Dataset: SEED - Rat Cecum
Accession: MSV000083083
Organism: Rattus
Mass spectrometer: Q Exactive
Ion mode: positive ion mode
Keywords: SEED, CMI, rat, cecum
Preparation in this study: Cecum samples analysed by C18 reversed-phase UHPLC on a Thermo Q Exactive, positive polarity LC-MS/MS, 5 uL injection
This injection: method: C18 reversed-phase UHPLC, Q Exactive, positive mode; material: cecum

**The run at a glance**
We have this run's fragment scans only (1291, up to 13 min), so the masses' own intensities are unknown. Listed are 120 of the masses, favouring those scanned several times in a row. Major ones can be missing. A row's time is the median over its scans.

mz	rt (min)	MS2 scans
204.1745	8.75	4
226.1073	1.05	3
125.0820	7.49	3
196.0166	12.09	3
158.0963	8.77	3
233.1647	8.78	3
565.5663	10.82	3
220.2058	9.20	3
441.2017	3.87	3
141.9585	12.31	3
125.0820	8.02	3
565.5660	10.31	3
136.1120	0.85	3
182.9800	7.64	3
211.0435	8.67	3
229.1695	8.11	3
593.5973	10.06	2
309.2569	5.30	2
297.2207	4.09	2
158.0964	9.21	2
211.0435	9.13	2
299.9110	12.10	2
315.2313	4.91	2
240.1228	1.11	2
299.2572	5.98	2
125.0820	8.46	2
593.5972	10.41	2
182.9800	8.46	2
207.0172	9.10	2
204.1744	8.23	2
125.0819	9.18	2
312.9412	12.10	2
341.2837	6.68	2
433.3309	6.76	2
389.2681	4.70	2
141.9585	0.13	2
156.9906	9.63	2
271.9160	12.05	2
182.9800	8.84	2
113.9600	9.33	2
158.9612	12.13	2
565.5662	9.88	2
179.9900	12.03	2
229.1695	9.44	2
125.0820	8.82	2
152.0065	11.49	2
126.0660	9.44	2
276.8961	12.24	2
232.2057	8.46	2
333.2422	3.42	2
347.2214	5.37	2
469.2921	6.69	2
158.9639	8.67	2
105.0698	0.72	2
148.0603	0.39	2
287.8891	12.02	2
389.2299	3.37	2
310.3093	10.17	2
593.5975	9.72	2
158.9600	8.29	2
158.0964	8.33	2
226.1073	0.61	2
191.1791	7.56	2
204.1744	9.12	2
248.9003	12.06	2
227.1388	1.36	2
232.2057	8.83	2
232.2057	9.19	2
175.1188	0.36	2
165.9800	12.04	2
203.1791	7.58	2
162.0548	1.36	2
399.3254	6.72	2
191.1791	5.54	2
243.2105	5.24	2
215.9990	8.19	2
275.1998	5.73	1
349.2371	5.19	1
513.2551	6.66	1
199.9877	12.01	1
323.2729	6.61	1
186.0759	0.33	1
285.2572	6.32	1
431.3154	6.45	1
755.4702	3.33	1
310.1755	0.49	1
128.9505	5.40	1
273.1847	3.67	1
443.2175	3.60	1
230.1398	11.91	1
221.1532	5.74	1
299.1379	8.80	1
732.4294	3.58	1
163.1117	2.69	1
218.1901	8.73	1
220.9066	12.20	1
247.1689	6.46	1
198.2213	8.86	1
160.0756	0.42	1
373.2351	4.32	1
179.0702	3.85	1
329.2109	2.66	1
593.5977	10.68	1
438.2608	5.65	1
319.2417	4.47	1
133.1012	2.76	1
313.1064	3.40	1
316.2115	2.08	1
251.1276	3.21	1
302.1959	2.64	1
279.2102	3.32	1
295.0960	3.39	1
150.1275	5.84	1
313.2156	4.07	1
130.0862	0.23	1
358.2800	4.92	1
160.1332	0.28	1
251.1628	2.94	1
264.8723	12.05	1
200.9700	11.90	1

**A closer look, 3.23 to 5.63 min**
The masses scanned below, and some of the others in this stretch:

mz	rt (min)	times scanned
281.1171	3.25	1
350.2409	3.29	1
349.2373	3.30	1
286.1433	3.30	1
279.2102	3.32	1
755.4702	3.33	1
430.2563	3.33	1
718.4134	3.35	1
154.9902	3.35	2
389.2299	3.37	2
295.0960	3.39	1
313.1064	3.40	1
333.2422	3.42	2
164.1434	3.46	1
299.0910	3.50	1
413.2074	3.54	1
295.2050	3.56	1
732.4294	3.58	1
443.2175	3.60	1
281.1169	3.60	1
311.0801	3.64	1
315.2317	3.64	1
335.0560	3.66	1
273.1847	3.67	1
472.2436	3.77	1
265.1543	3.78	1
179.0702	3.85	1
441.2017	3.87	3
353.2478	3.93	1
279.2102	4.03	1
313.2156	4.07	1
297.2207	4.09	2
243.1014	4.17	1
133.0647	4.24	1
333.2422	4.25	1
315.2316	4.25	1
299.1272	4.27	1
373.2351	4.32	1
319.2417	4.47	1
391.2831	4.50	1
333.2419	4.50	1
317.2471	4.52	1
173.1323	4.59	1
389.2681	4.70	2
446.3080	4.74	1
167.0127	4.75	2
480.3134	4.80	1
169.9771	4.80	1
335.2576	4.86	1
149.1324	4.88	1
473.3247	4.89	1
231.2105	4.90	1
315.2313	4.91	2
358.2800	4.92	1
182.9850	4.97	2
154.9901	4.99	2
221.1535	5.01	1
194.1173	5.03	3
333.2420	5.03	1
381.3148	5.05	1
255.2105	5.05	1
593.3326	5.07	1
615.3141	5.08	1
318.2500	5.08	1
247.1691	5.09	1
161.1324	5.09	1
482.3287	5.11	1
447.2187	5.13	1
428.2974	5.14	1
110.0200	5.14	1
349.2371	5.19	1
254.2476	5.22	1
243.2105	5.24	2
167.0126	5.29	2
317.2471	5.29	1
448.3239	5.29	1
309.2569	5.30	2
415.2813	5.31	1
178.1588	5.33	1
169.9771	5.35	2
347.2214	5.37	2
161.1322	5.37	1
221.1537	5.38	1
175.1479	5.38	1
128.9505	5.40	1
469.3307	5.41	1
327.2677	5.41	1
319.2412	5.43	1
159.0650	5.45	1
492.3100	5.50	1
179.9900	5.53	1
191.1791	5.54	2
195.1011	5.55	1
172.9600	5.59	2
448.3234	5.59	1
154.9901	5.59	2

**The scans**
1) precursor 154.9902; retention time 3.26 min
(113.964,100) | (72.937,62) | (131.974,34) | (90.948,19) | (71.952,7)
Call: Likely inorganic or metal-containing ion. Confidence 0.80.

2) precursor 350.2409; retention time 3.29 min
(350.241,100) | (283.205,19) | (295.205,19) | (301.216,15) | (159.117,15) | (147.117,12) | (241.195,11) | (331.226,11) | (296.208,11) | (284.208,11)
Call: The ion is C21H33O4+. What was isolated is the M+1 isotope of that ion. Confidence 0.98.

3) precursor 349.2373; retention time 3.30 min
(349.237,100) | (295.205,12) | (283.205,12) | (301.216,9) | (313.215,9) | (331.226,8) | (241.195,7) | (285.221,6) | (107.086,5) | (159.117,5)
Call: [M+H]+ of C21H32O4; best candidate, uncertain: Alfadolone, CC12CC(=O)C3C(CCC4CC(O)CCC43C)C1CCC2C(=O)CO. Confidence 0.61.
Chance of each structure for C21H32O4 [M+H]+: Alfadolone, CC12CC(=O)C3C(CCC4CC(O)CCC43C)C1CCC2C(=O)CO (0.61) | CC(=O)C1(O)CCC2C3CCC4CC(O)CCC4(C)C3C(=O)CC21C (0.07) | CC12CCCCC1CCC1C2C2CC3(C(O)O2)C(C(=O)CO)CCC13 (0.05) | CC12CCC(O)CC1CCC1C2C(=O)CC2(C)C1CCC(=O)C2(C)O (0.04) | other (0.23)
Peak formulas, by exact mass: 349.237 = C21H33O4+ (precursor) | 331.226 = C21H31O3+ (H2O lost) | 313.215 = C21H29O2+ (2 H2O lost) | 301.216 = C20H29O2+ (CH4O2 lost) | 295.205 = C21H27O+ (3 H2O lost) | 285.221 = C20H29O+ (CH2O2 + H2O lost) | 283.205 = C20H27O+ | 241.195 = C18H25+ | 159.117 = C12H15+ | 107.086 = C8H11+

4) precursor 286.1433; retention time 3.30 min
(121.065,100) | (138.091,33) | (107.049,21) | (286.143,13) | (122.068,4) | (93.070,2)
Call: [M+H]+ of C17H19NO3, probably 3-(4-hydroxyphenyl)-N-[2-(4-hydroxyphenyl)ethyl]propanamide, O=C(CCc1ccc(O)cc1)NCCc1ccc(O)cc1. Confidence 0.72.
Chance of each structure for C17H19NO3 [M+H]+: 3-(4-hydroxyphenyl)-N-[2-(4-hydroxyphenyl)ethyl]propanamide, O=C(CCc1ccc(O)cc1)NCCc1ccc(O)cc1 (0.72) | other (0.28)
Peak formulas, by exact mass: 286.143 = C17H20NO3+ (precursor) | 138.091 = C8H12NO+ (piece *NCCc1ccc(O)cc1) | 121.065 = C8H9O+ (piece *CCc1ccc(O)cc1) | 107.049 = C7H7O+ hydroxybenzyl

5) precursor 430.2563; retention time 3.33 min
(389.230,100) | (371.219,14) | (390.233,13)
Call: Best ion formula, uncertain: C23H37NNaO5+. This ion alone may not settle the call. Confidence 0.69.
Peak formulas, by exact mass: 389.230 = C21H34NaO5+ (C2H3N lost) | 371.219 = C21H32NaO4+ (C2H5NO lost)

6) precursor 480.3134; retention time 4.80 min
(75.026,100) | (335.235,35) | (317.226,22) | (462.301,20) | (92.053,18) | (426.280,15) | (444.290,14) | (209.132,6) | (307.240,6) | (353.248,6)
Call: [M+H]+ of C27H45NO4S; a weak lead is CSCCNC(=O)CCC(C)C1CCC2C3C(=O)CC4CC(O)CCC4(C)C3CC(O)C12C or something close to it. Confidence 0.53.
Chance of each structure for C27H45NO4S [M+H]+: CSCCNC(=O)CCC(C)C1CCC2C3C(=O)CC4CC(O)CCC4(C)C3CC(O)C12C (0.32) | other (0.68)
Peak formulas, by exact mass: 462.301 = C27H44NO3S+ (H2O lost) | 353.248 = C24H33O2+ | 317.226 = C24H29+ | 209.132 = C16H17+ | 92.053 = C3H10NS+ | 75.026 = C3H7S+

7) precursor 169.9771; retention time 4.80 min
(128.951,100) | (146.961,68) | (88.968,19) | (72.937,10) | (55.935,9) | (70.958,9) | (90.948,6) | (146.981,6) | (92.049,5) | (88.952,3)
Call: Likely inorganic or metal-containing ion. Confidence 0.80.

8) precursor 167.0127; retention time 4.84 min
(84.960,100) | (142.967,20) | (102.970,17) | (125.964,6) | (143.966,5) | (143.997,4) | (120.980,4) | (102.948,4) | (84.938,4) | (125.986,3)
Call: Likely inorganic or metal-containing ion. Confidence 0.80.

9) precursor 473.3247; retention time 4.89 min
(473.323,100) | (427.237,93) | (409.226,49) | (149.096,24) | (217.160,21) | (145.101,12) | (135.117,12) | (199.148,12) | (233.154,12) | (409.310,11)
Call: The ion is C29H45O5+. A better scan would help confirm this.

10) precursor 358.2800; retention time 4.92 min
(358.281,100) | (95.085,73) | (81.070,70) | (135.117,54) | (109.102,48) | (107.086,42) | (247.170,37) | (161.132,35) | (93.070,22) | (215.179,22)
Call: Fragments with one fitting formula: 135.117 C10H15+, 109.102 C8H13+, 107.086 C8H11+, 95.085 C7H11+, 93.070 C7H9+, 81.070 C6H9+.

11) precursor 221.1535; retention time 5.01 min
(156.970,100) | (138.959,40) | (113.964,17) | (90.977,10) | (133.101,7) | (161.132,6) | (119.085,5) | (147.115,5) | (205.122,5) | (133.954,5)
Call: Best ion formula, uncertain: C14H21O2+. Some main peaks are unassigned, so the spectrum may be mixed.

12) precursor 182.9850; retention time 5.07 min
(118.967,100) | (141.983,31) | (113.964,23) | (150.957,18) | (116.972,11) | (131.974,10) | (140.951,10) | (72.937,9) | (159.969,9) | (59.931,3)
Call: Likely inorganic or metal-containing ion. Confidence 0.80.

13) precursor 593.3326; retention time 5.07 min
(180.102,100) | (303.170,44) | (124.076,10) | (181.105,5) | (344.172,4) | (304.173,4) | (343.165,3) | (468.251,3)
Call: [M+H]+ of C33H44N4O6; best candidate, uncertain: Urobilinogen, CCC1=C(C)C(Cc2[nH]c(Cc3[nH]c(CC4NC(=O)C(C)=C4CC)c(C)c3CCC(=O)O)c(CCC(=O)O)c2C)NC1=O. Confidence 0.65.
Chance of each structure for C33H44N4O6 [M+H]+: Urobilinogen, CCC1=C(C)C(Cc2[nH]c(Cc3[nH]c(CC4NC(=O)C(C)=C4CC)c(C)c3CCC(=O)O)c(CCC(=O)O)c2C)NC1=O (0.65) | CCC1=C(C)C(Cc2[nH]c(Cc3[nH]c(CC4NC(=O)C(CC)=C4C)c(C)c3CCC(=O)O)c(CCC(=O)O)c2C)NC1=O (0.06) | other (0.29)
Peak formulas, by exact mass: 303.170 = C17H23N2O3+ | 180.102 = C10H14NO2+ | 124.076 = C7H10NO+

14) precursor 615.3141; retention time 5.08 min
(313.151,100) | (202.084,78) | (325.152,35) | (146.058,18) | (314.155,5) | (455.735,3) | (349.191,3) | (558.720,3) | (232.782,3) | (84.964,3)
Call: Elutes with scan 13, and the two masses fit one molecule, C33H44N4O6, as [M+H]+ there and [M+Na]+ here. [M+Na]+ of C33H44N4O6, probably Urobilinogen, CCC1=C(C)C(Cc2[nH]c(Cc3[nH]c(CC4NC(=O)C(C)=C4CC)c(C)c3CCC(=O)O)c(CCC(=O)O)c2C)NC1=O. Confidence 0.73.
Chance of each structure for C33H44N4O6 [M+Na]+: Urobilinogen, CCC1=C(C)C(Cc2[nH]c(Cc3[nH]c(CC4NC(=O)C(C)=C4CC)c(C)c3CCC(=O)O)c(CCC(=O)O)c2C)NC1=O (0.73) | CCC1=C(C)C(Cc2[nH]c(Cc3[nH]c(CC4NC(=O)C(CC)=C4C)c(C)c3CCC(=O)O)c(CCC(=O)O)c2C)NC1=O (0.08) | other (0.19)
Peak formulas, by exact mass: 202.084 = C10H13NNaO2+ | 146.058 = C7H9NNaO+

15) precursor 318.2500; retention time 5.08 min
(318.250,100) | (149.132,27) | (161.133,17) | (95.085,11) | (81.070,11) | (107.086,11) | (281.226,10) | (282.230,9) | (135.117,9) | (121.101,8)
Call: Best ion formula, uncertain: C21H33O2+. What was isolated is the M+1 isotope of that ion. Confidence 0.71.

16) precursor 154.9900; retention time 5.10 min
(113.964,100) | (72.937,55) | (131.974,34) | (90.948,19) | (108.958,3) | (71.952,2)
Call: Likely inorganic or metal-containing ion. Confidence 0.80.

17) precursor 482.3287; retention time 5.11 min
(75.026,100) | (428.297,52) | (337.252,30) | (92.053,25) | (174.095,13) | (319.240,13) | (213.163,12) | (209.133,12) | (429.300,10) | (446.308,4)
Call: [M+H]+ of C27H47NO4S; best candidate, uncertain: CSCCNC(=O)CCC(C)C1CCC2C3C(O)CC4CC(O)CCC4(C)C3CC(O)C12C. Confidence 0.53.
Chance of each structure for C27H47NO4S [M+H]+: CSCCNC(=O)CCC(C)C1CCC2C3C(O)CC4CC(O)CCC4(C)C3CC(O)C12C (0.53) | CSCCNC(=O)CCC(C)C1CCC2C3C(O)C(O)C4CC(O)CCC4(C)C3CCC12C (0.23) | other (0.24)
Peak formulas, by exact mass: 446.308 = C27H44NO2S+ (2 H2O lost) | 428.297 = C27H42NOS+ (3 H2O lost) | 337.252 = C24H33O+ | 213.163 = C16H21+ | 209.133 = C16H17+ | 174.095 = C8H16NOS+ | 92.053 = C3H10NS+ | 75.026 = C3H7S+

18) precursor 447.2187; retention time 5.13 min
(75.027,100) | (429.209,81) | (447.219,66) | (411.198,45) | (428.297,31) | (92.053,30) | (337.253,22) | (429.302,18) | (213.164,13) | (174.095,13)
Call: Neutral losses: H2O to 429.209, 2 H2O to 411.198.

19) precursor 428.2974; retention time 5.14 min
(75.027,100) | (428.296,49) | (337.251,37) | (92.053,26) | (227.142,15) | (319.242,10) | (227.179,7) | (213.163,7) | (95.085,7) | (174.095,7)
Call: Best ion formula, uncertain: C27H42NOS+. Confidence 0.51.
Chance of each structure for C27H45NO3S [M+H-2H2O]+: CSCCNC(=O)CCC(C)C1CCC2C3C=CC4CC(O)CCC4(C)C3CC(O)C12C (in silico) (0.19) | other (0.81)
Peak formulas, by exact mass: 428.296 = C27H42NOS+ (precursor) | 319.242 = C24H31+ | 227.179 = C17H23+ | 227.142 = C16H19O+ | 213.163 = C16H21+ | 174.095 = C8H16NOS+ | 95.085 = C7H11+ | 92.053 = C3H10NS+ | 75.027 = C3H7S+

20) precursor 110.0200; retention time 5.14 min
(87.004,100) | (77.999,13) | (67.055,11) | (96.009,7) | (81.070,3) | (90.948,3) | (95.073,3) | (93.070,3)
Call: Likely inorganic or metal-containing ion. A better scan would help confirm this. Confidence 0.90.

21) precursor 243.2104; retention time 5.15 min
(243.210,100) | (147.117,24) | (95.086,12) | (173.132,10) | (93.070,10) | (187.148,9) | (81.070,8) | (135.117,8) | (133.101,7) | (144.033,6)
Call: The ion is C18H27+. A better scan would help confirm this. Confidence 0.94.
Chance of each structure: CC12CC=C3C4=C(CCCC4)CCC3C1CCC2 as [M+H]+ (0.15) | CC12CCC3C4CCCC=C4CCC3C1CCC2O as [M+H-H2O]+ (0.07) | CC1=CCCC2(C)C1CCC1(C)C(=O)C(C)CCC12 as [M+H-H2O]+ (0.04) | 5-methyltetracyclo[7.5.3.01,10.04,9]heptadeca-2,7-diene, CC1CC=CC23CCCC4(C=CC12)CCCCC43 as [M+H]+ (0.03) | other (0.71)
Peak formulas, by exact mass: 243.210 = C18H27+ (precursor) | 187.148 = C14H19+ (C4H8 lost) | 173.132 = C13H17+ (C5H10 lost) | 147.117 = C11H15+ (C7H12 lost) | 135.117 = C10H15+ | 133.101 = C10H13+ | 95.086 = C7H11+ | 93.070 = C7H9+ | 81.070 = C6H9+

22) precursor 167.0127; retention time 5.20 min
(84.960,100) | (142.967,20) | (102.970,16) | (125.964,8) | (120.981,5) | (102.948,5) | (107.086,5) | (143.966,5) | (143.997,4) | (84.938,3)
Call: Likely inorganic or metal-containing ion. Confidence 0.80.

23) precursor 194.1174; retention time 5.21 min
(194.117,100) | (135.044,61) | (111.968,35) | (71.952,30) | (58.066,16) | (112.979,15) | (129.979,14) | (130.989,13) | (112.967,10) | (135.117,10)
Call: C11H16NO2+; most likely C11H16NO2 as [M]+. No structure assigned.

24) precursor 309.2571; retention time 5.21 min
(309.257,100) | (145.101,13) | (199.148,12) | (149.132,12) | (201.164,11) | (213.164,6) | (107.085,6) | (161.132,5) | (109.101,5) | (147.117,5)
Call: The ion is C23H33+. A better scan would help confirm this. Confidence 0.95.
Peak formulas, by exact mass: 309.257 = C23H33+ (precursor) | 213.164 = C16H21+ (C7H12 lost) | 201.164 = C15H21+ | 199.148 = C15H19+ | 161.132 = C12H17+ | 149.132 = C11H17+ | 147.117 = C11H15+ | 145.101 = C11H13+ | 109.101 = C8H13+ | 107.085 = C8H11+

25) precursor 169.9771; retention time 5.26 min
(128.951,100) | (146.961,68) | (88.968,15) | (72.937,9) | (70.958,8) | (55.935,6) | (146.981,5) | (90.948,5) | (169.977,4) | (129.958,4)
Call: Likely inorganic or metal-containing ion. Confidence 0.80.

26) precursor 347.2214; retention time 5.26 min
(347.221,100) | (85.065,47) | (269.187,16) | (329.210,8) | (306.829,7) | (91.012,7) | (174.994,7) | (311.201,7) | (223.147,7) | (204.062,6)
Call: The ion is C21H31O4+. A better scan would help confirm this. Confidence 0.92.
Chance of each structure for C21H30O4 [M+H]+: COC(=O)C1=CC23CC(C)CCC2C2(C)CCC(C(C)C)C(=O)C12O3 (0.09) | CC(=O)C1CCC2C3C(CCC12C)C1(C)CCC(=O)C=C1CC3(O)O (0.03) | 2-[2-(3-methylbut-2-enyl)-3-(oxan-2-yloxy)phenoxy]oxane, CC(C)=CCc1c(OC2CCCCO2)cccc1OC1CCCCO1 (0.03) | other (0.85)
Peak formulas, by exact mass: 347.221 = C21H31O4+ (precursor) | 329.210 = C21H29O3+ (H2O lost) | 311.201 = C21H27O2+ (2 H2O lost) | 85.065 = C5H9O+

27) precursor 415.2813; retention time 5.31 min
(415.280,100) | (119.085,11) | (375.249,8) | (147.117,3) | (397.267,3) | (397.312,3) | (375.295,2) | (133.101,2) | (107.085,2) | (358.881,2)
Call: Best ion formula, uncertain: C24H40NaO4+. A better scan would help confirm this.

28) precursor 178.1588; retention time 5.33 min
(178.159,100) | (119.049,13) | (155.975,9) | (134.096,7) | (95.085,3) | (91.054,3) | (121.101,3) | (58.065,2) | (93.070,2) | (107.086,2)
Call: Best ion formula, uncertain: C12H20N+.

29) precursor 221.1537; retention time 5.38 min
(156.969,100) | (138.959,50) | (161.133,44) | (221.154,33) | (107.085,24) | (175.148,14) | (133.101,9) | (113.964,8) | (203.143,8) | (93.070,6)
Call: C14H21O2+; most likely C14H20O2 as [M+H]+. No structure assigned. Some main peaks are unassigned, so the spectrum may be mixed.

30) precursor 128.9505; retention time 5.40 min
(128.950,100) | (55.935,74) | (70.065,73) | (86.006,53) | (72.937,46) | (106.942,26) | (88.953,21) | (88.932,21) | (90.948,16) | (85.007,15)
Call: Probably not a sample metabolite as such: iron adduct ion, FeC2H3NO2+. Confidence 0.97.

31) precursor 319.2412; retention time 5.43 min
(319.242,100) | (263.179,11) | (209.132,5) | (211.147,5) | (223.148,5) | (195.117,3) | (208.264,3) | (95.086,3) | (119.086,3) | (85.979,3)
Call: Best ion formula, uncertain: C24H31+. Confidence 0.66.
Peak formulas, by exact mass: 319.242 = C24H31+ (precursor) | 263.179 = C20H23+ (C4H8 lost) | 223.148 = C17H19+ (C7H12 lost) | 211.147 = C16H19+ | 209.132 = C16H17+ | 195.117 = C15H15+ | 119.086 = C9H11+ | 95.086 = C7H11+

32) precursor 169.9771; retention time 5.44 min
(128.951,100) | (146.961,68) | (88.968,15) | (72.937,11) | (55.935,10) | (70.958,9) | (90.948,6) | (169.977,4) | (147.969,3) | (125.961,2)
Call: Likely inorganic or metal-containing ion. Confidence 0.80.

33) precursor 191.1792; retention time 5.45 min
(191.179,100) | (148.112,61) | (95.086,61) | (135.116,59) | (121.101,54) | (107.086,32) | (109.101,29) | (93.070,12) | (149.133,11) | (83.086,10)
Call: The ion is C14H23+. Confidence 1.00.
Peak formulas, by exact mass: 191.179 = C14H23+ (precursor) | 149.133 = C11H17+ (C3H6 lost) | 135.116 = C10H15+ (C4H8 lost) | 121.101 = C9H13+ (C5H10 lost) | 109.101 = C8H13+ (C6H10 lost) | 107.086 = C8H11+ (C6H12 lost) | 95.086 = C7H11+ (C7H12 lost) | 93.070 = C7H9+ (C7H14 lost) | 83.086 = C6H11+

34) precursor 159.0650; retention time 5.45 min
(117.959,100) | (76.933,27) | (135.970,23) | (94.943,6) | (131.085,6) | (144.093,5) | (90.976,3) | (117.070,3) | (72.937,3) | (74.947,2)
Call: Likely inorganic or metal-containing ion. Confidence 0.80.

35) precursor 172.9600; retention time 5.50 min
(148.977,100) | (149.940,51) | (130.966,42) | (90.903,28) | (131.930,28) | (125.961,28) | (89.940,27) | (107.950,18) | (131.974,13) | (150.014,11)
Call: Likely inorganic or metal-containing ion. Confidence 0.80.

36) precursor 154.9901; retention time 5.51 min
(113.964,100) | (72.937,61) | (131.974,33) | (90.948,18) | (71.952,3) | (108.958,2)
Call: Likely inorganic or metal-containing ion. Confidence 0.80.

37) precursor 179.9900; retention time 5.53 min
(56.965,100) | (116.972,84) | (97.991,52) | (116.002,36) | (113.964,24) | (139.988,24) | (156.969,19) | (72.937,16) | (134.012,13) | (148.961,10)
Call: Likely inorganic or metal-containing ion. Confidence 0.80.

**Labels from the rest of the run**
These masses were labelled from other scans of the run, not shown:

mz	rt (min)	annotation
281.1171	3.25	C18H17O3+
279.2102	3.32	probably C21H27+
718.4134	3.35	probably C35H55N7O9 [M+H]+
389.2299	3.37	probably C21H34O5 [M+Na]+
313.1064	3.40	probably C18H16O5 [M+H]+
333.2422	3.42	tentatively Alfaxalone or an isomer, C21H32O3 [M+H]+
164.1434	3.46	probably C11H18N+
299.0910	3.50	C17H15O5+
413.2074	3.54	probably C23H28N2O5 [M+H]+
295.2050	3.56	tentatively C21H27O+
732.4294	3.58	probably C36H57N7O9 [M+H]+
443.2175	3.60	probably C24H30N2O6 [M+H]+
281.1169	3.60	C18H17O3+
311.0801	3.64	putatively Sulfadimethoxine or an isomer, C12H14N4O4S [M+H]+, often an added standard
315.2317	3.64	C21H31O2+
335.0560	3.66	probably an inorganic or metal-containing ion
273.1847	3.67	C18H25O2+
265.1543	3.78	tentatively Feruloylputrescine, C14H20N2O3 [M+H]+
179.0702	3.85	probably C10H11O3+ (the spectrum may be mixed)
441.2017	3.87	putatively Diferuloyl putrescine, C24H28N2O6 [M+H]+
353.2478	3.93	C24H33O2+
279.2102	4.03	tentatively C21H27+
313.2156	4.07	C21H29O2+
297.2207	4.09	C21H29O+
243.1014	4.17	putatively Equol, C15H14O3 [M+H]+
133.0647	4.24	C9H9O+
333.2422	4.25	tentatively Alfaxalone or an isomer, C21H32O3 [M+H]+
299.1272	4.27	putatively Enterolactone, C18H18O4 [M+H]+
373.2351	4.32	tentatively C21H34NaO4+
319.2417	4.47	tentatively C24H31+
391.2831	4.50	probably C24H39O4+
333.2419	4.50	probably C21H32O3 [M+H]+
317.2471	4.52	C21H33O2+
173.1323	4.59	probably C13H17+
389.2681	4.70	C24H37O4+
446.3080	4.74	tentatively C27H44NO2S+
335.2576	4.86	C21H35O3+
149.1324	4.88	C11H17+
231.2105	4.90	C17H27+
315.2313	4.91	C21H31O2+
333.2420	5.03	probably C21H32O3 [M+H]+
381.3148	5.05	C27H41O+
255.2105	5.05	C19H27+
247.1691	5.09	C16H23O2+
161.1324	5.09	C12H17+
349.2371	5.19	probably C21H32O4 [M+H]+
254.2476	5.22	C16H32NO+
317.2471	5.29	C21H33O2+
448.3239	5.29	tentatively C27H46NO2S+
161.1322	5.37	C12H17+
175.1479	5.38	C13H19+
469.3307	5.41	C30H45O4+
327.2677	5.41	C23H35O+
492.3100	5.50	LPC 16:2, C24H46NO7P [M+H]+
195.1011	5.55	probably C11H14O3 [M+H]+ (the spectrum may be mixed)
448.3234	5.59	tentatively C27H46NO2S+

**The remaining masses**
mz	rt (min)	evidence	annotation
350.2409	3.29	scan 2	perhaps an isotope peak of C21H33O4+
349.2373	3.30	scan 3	tentatively Alfadolone, C21H32O4 [M+H]+
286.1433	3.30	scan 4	likely 3-(4-hydroxyphenyl)-N-[2-(4-hydroxyphenyl)ethyl]propanamide, C17H19NO3 [M+H]+
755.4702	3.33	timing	probably [2M+Na]+ of the molecule that gives 389.2299 (C21H34O5)
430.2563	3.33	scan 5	tentatively C23H37NNaO5+
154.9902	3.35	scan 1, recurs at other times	probably an inorganic or metal-containing ion (perhaps background, or a peak's tail)
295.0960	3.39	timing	probably [M+H-H2O]+ of the molecule that gives 313.1064 (C18H16O5)
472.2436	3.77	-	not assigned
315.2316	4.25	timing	probably [M+H-H2O]+ of the molecule that gives 333.2422 (tentatively Alfaxalone or an isomer)
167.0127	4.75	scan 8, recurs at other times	probably an inorganic or metal-containing ion (perhaps background, or a peak's tail)
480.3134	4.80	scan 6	tentatively CSCCNC(=O)CCC(C)C1CCC2C3C(=O)CC4CC(O)CCC4(C)C3CC(O)C12C or an isomer, C27H45NO4S [M+H]+
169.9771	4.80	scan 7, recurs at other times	probably an inorganic or metal-containing ion (perhaps background, or a peak's tail)
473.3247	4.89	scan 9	probably C29H45O5+
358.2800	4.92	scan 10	not assigned
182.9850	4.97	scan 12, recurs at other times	probably an inorganic or metal-containing ion (perhaps background, or a peak's tail)
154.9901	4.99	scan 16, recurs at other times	probably an inorganic or metal-containing ion (perhaps background, or a peak's tail)
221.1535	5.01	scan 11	tentatively C14H21O2+ (the spectrum may be mixed)
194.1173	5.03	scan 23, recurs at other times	probably C11H16NO2 [M]+ (perhaps background, or a peak's tail)
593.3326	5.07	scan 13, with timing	probably [M+H]+ of the molecule that gives 615.3141 (likely Urobilinogen)
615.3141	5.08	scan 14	likely Urobilinogen, C33H44N4O6 [M+Na]+
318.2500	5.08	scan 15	perhaps an isotope peak of C21H33O2+
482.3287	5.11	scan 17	tentatively CSCCNC(=O)CCC(C)C1CCC2C3C(O)CC4CC(O)CCC4(C)C3CC(O)C12C, C27H47NO4S [M+H]+
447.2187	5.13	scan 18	not assigned
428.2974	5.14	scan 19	tentatively C27H42NOS+
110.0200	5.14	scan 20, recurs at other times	probably an inorganic or metal-containing ion (perhaps background, or a peak's tail)
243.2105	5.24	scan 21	probably C18H27+
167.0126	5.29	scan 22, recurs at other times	probably an inorganic or metal-containing ion (perhaps background, or a peak's tail)
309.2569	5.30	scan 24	probably C23H33+
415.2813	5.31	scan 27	tentatively C24H40NaO4+
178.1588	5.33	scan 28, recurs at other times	tentatively C12H20N+ (perhaps background, or a peak's tail)
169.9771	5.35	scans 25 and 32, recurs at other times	probably an inorganic or metal-containing ion (perhaps background, or a peak's tail)
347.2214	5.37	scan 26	probably C21H31O4+
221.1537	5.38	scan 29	probably C14H20O2 [M+H]+ (the spectrum may be mixed)
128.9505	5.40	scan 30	probably an iron adduct ion
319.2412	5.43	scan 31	tentatively C24H31+
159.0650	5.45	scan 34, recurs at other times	probably an inorganic or metal-containing ion (perhaps background, or a peak's tail)
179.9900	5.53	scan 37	probably an inorganic or metal-containing ion
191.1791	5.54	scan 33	C14H23+
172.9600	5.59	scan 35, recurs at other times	probably an inorganic or metal-containing ion (perhaps background, or a peak's tail)
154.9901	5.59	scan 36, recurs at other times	probably an inorganic or metal-containing ion (perhaps background, or a peak's tail)

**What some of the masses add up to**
- At 3.37 min, 2 masses probably come from one molecule, C21H34O5: 389.2299 [M+Na]+ and 755.4702 [2M+Na]+.
- At 3.40 min, 2 masses probably come from one molecule, C18H16O5: 313.1064 [M+H]+ and 295.0960 [M+H-H2O]+.
- At 4.25 min, 2 masses probably come from one molecule, tentatively Alfaxalone or an isomer (C21H32O3): 333.2422 [M+H]+ and 315.2316 [M+H-H2O]+.
- At 5.08 min, 2 masses probably come from one molecule, likely Urobilinogen (C33H44N4O6): 615.3141 [M+Na]+ and 593.3326 [M+H]+.